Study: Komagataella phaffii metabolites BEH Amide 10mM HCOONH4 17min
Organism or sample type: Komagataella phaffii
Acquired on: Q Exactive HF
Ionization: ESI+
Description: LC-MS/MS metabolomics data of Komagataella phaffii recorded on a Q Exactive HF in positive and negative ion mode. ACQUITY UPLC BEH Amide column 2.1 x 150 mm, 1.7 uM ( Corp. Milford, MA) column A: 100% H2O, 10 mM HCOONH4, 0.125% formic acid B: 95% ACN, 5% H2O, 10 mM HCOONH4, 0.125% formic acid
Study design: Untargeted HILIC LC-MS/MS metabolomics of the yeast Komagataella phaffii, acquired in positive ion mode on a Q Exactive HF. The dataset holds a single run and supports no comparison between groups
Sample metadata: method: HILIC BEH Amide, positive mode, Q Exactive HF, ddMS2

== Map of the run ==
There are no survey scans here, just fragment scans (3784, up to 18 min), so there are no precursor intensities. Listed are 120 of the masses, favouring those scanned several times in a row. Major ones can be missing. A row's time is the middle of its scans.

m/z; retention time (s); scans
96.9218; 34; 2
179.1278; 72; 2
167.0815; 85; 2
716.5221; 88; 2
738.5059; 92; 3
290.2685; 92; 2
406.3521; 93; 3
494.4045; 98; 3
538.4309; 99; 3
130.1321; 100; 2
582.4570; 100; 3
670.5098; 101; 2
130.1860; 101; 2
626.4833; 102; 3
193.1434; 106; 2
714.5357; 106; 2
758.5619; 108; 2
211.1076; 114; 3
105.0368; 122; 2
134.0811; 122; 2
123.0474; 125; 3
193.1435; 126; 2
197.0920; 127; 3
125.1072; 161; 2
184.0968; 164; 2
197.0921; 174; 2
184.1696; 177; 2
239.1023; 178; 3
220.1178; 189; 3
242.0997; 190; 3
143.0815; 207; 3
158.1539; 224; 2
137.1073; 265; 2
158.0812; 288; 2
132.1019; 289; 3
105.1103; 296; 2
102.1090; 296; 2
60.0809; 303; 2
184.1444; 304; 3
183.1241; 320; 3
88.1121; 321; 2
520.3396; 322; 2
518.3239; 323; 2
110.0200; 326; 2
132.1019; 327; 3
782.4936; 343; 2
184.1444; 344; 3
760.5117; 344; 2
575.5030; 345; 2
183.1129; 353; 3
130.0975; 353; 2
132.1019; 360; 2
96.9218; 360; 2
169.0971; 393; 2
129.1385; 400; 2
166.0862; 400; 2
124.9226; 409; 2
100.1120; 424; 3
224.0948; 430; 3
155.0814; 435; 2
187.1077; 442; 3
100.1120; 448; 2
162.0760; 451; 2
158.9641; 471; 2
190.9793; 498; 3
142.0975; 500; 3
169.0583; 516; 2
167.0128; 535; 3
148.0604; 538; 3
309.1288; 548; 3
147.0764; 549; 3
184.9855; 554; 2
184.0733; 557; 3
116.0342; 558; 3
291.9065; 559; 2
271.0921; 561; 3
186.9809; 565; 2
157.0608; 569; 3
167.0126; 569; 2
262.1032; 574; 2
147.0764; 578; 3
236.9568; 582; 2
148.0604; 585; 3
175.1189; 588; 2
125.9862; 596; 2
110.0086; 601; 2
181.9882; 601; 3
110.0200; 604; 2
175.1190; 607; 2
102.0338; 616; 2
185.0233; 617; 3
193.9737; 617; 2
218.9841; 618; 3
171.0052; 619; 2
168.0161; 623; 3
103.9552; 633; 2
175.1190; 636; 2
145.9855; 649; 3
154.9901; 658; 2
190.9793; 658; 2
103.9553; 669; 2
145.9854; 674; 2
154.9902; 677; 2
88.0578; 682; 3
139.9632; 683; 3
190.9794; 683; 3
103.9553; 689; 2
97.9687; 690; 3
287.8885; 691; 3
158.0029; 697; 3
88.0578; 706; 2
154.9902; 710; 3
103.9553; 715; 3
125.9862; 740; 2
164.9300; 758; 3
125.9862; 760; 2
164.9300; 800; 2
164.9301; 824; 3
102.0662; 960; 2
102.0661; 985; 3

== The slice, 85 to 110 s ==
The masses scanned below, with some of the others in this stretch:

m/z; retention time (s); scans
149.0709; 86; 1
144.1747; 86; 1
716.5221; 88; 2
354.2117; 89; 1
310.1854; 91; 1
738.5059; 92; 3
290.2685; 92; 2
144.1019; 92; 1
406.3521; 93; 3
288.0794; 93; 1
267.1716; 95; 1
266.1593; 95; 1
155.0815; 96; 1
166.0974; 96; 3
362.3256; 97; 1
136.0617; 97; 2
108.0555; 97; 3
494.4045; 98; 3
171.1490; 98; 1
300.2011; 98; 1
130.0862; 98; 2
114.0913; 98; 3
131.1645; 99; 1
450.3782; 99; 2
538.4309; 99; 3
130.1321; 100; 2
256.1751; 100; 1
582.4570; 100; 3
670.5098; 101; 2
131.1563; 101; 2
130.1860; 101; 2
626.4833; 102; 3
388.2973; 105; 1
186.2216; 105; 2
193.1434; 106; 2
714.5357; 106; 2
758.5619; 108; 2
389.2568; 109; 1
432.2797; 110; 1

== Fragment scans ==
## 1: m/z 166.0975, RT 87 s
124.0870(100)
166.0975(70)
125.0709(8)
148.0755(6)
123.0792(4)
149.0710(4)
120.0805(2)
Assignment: C8H12N3O+; most likely C8H11N3O as [M+H]+. No structure assigned.
Fragment ions: 166.0975 C8H12N3O+ (precursor); 125.0709 C6H9N2O+ (loss of C2H3N); 124.0870 C6H10N3+ (loss of C2H2O)

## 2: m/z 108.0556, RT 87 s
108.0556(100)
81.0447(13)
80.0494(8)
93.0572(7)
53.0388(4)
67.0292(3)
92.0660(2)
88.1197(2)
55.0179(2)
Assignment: C5H6N3+; most likely C5H5N3 as [M+H]+. No structure assigned.

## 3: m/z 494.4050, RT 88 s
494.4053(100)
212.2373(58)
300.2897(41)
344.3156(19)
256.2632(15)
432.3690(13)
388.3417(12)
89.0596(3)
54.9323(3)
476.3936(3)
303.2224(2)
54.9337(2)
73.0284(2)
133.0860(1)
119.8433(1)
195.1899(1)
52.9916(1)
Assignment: C26H56NO7+; most likely C26H55NO7 as [M+H]+. No structure assigned.
Candidates for C26H55NO7 [M+H]+, with the chance of each: CCCCCCCCCCCCN(CCOCCO)CCOCCOCCOCCOCCO (in silico), p=9%; CCCCCCCCCCCCN(CCOCCOCCO)CCOCCOCCOCCO (in silico), p=5%; CCCCCCCCCCCCN(CCO)CCOCCOCCOCCOCCOCCO (in silico), p=3%; something else, p=83%
Fragment ions: 494.4053 C26H56NO7+ (precursor); 476.3936 C26H54NO6+ (loss of H2O); 432.3690 C24H50NO5+ (loss of C2H6O2); 388.3417 C22H46NO4+ (loss of C4H10O3); 344.3156 C20H42NO3+ (loss of C6H14O4); 300.2897 C18H38NO2+ (loss of C8H18O5); 256.2632 C16H34NO+; 212.2373 C14H30N+

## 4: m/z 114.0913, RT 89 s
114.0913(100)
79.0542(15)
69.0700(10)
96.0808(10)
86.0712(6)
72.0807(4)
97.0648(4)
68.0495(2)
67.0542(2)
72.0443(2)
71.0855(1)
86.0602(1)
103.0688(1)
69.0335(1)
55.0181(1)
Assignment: Ion formula C6H12NO+; adduct and structure open.
Fragment ions: 114.0913 C6H12NO+ (precursor); 97.0648 C6H9O+ (loss of NH3); 96.0808 C6H10N+ (loss of H2O); 86.0602 C4H8NO+ (loss of C2H4); 79.0542 C6H7+ (loss of H2O + NH3); 72.0807 C4H10N+ (loss of C2H2O); 72.0443 C3H6NO+ (loss of C3H6); 71.0855 C5H11+ (loss of HNCO); 69.0700 C5H9+ (loss of CH3NO); 69.0335 C4H5O+ (loss of C2H7N); 68.0495 C4H6N+ (loss of C2H6O); 67.0542 C5H7+ (loss of CH5NO); 55.0181 C3H3O+ (loss of C3H9N)

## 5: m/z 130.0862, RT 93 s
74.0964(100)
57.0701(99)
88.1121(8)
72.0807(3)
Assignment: Ion formula C6H12NO2+; adduct and structure open.
Fragment ions: 74.0964 C4H12N+ (loss of C2O2); 57.0701 C4H9+ (loss of C2H3NO2)

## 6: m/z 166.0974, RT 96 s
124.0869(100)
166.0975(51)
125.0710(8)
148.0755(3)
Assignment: C8H12N3O+; most likely C8H11N3O as [M+H]+. No structure assigned.
Fragment ions: 166.0975 C8H12N3O+ (precursor); 125.0710 C6H9N2O+ (loss of C2H3N); 124.0869 C6H10N3+ (loss of C2H2O)

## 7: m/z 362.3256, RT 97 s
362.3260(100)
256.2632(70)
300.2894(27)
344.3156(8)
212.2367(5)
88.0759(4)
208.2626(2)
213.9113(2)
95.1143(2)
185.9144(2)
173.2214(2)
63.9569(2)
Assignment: C20H44NO4+; most likely C20H43NO4 as [M+H]+. No structure assigned.
Candidates for C20H43NO4 [M+H]+, with the chance of each: CCCCCCCCCCCCN(CCOCCO)CCOCCO, p=36%; something else, p=64%
Fragment ions: 362.3260 C20H44NO4+ (precursor); 344.3156 C20H42NO3+ (loss of H2O); 300.2894 C18H38NO2+ (loss of C2H6O2); 256.2632 C16H34NO+ (loss of C4H10O3); 212.2367 C14H30N+ (loss of C6H14O4); 88.0759 C4H10NO+

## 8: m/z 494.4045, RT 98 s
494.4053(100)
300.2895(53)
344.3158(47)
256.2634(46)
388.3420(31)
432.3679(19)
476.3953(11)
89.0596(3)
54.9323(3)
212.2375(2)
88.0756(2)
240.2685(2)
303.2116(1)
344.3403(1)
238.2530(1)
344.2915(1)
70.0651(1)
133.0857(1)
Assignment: C26H56NO7+; most likely C26H55NO7 as [M+H]+. No structure assigned.
Candidates for C26H55NO7 [M+H]+, with the chance of each: CCCCCCCCCCCCN(CCOCCOCCO)CCOCCOCCOCCO (in silico), p=22%; something else, p=78%
Fragment ions: 494.4053 C26H56NO7+ (precursor); 476.3953 C26H54NO6+ (loss of H2O); 432.3679 C24H50NO5+ (loss of C2H6O2); 388.3420 C22H46NO4+ (loss of C4H10O3); 344.3158 C20H42NO3+ (loss of C6H14O4); 300.2895 C18H38NO2+ (loss of C8H18O5); 256.2634 C16H34NO+

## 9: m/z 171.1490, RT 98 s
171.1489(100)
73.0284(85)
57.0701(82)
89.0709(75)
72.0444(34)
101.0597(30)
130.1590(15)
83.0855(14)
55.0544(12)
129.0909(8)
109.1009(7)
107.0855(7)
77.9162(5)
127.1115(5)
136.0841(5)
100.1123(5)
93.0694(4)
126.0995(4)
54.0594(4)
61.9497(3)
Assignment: C9H19N2O+; most likely C9H18N2O as [M+H]+. No structure assigned.
Candidates for C9H18N2O [M+H]+, with the chance of each: 3-Cyclohexyl-1,1-dimethylurea, CN(C)C(=O)NC1CCCCC1, p=27%; N,N,4,4,6-pentamethyl-5,6-dihydro-1,3-oxazin-2-amine, CC1CC(C)(C)N=C(N(C)C)O1, p=5%; something else, p=68%
Fragment ions: 171.1489 C9H19N2O+ (precursor); 127.1115 C8H15O+ (loss of CH4N2); 109.1009 C8H13+ (loss of CH6N2O); 107.0855 C8H11+; 100.1123 C6H14N+ (loss of C3H5NO); 93.0694 C7H9+; 89.0709 C3H9N2O+ (loss of C6H10); 83.0855 C6H11+ (loss of C3H8N2O); 72.0444 C3H6NO+ (loss of C6H13N); 57.0701 C4H9+ (loss of C5H10N2O); 55.0544 C4H7+ (loss of C5H12N2O)

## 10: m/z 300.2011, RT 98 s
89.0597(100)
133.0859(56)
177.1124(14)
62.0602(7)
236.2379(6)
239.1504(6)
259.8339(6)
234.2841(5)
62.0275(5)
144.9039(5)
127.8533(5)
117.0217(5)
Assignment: [M+NH4]+ of C12H26O7, probably Hexaethylene glycol, OCCOCCOCCOCCOCCOCCO.
Candidates for C12H26O7 [M+NH4]+, with the chance of each: Hexaethylene glycol, OCCOCCOCCOCCOCCOCCO, p=89%; something else, p=11%
Fragment ions: 133.0859 C6H13O3+ (piece *CCOCCOCCO); 89.0597 C4H9O2+ (piece *CCOCCO)

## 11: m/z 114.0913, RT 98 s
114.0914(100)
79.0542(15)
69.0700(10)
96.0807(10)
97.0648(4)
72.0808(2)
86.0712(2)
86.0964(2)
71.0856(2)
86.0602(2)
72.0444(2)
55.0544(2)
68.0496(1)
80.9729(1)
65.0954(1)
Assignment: Ion formula C6H12NO+; adduct and structure open.
Fragment ions: 114.0914 C6H12NO+ (precursor); 97.0648 C6H9O+ (loss of NH3); 96.0807 C6H10N+ (loss of H2O); 86.0964 C5H12N+ (loss of CO); 86.0602 C4H8NO+ (loss of C2H4); 79.0542 C6H7+ (loss of H2O + NH3); 72.0808 C4H10N+ (loss of C2H2O); 72.0444 C3H6NO+ (loss of C3H6); 71.0856 C5H11+ (loss of HNCO); 69.0700 C5H9+ (loss of CH3NO); 68.0496 C4H6N+ (loss of C2H6O); 55.0544 C4H7+ (loss of C2H5NO)

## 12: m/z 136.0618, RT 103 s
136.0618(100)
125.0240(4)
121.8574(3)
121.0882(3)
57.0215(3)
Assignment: Tentative composition C5H6N5+.

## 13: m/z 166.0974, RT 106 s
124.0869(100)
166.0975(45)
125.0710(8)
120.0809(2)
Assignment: C8H12N3O+; most likely C8H11N3O as [M+H]+. No structure assigned.
Fragment ions: 166.0975 C8H12N3O+ (precursor); 125.0710 C6H9N2O+ (loss of C2H3N); 124.0869 C6H10N3+ (loss of C2H2O)

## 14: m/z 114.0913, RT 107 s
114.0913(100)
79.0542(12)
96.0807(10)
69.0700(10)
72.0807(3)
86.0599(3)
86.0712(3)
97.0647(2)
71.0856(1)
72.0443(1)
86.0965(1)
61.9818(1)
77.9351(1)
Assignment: C6H12NO+; most likely C6H11NO as [M+H]+. No structure assigned.
Candidates for C6H11NO [M+H]+, with the chance of each: Caprolactam, OC1=NCCCCC1, p=35%; something else, p=65%
Fragment ions: 114.0913 C6H12NO+ (precursor); 97.0647 C6H9O+ (loss of NH3); 96.0807 C6H10N+ (loss of H2O); 86.0965 C5H12N+ (loss of CO); 86.0599 C4H8NO+ (loss of C2H4); 79.0542 C6H7+ (loss of H2O + NH3); 72.0807 C4H10N+ (loss of C2H2O); 72.0443 C3H6NO+ (loss of C3H6); 71.0856 C5H11+ (loss of HNCO); 69.0700 C5H9+ (loss of CH3NO)

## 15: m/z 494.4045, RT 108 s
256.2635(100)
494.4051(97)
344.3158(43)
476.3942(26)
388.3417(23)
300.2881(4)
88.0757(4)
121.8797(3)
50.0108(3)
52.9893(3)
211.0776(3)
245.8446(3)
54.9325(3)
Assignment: C26H56NO7+; most likely C26H55NO7 as [M+H]+. No structure assigned.
Candidates for C26H55NO7 [M+H]+, with the chance of each: CCCCCCCCCCCCN(CCOCCO)CCOCCOCCOCCOCCO (in silico), p=9%; CCCCCCCCCCCCN(CCOCCOCCO)CCOCCOCCOCCO (in silico), p=5%; CCCCCCCCCCCCN(CCO)CCOCCOCCOCCOCCOCCO (in silico), p=3%; something else, p=83%
Fragment ions: 494.4051 C26H56NO7+ (precursor); 476.3942 C26H54NO6+ (loss of H2O); 388.3417 C22H46NO4+ (loss of C4H10O3); 344.3158 C20H42NO3+ (loss of C6H14O4); 256.2635 C16H34NO+

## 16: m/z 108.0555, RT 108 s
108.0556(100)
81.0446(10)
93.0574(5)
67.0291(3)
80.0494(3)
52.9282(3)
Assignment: Ion formula C5H6N3+; adduct and structure open.
Fragment ions: 108.0556 C5H6N3+ (precursor); 81.0446 C4H5N2+ (loss of HCN); 67.0291 C3H3N2+ (loss of C2H3N)

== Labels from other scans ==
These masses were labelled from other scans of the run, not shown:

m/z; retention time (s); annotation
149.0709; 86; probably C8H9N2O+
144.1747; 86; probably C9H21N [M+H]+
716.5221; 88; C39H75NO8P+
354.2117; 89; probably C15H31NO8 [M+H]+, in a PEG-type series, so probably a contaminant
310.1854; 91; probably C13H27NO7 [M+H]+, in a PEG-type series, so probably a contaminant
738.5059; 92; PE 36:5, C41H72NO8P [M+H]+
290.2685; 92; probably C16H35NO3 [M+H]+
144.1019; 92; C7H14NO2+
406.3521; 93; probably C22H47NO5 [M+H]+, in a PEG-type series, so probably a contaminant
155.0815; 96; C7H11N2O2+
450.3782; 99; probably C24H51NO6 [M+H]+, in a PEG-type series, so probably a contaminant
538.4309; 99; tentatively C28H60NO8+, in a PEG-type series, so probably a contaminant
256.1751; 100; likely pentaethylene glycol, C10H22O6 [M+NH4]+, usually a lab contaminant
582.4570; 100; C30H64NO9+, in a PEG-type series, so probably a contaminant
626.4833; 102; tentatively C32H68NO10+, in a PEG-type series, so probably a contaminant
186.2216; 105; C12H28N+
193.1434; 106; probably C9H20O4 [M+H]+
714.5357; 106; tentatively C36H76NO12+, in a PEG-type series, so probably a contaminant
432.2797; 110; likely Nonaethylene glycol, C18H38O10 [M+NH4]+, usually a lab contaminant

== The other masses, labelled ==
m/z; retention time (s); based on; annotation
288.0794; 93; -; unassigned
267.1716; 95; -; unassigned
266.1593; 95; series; probably a PEG-type polymer or detergent, one of a series 44.026 Da apart in neutral mass
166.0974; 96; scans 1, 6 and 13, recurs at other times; probably C8H11N3O [M+H]+ (perhaps background, or a peak's tail)
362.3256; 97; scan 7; probably C20H43NO4 [M+H]+, in a PEG-type series, so probably a contaminant
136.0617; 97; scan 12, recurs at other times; tentatively C5H6N5+ (perhaps background, or a peak's tail)
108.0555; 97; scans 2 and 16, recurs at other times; probably C5H5N3 [M+H]+ (perhaps background, or a peak's tail)
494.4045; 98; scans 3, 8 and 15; probably C26H55NO7 [M+H]+, in a PEG-type series, so probably a contaminant
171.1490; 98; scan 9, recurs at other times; probably C9H18N2O [M+H]+ (perhaps background, or a peak's tail)
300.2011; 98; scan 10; likely Hexaethylene glycol, C12H26O7 [M+NH4]+, usually a lab contaminant
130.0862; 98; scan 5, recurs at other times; C6H12NO2+ (perhaps background, or a peak's tail)
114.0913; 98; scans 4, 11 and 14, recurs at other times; probably C6H11NO [M+H]+ (perhaps background, or a peak's tail)
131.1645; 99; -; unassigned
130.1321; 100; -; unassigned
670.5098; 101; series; probably a PEG-type polymer or detergent, one of a series 44.026 Da apart in neutral mass
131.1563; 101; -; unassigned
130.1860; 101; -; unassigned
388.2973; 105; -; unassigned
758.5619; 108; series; probably a PEG-type polymer or detergent, one of a series 44.026 Da apart in neutral mass
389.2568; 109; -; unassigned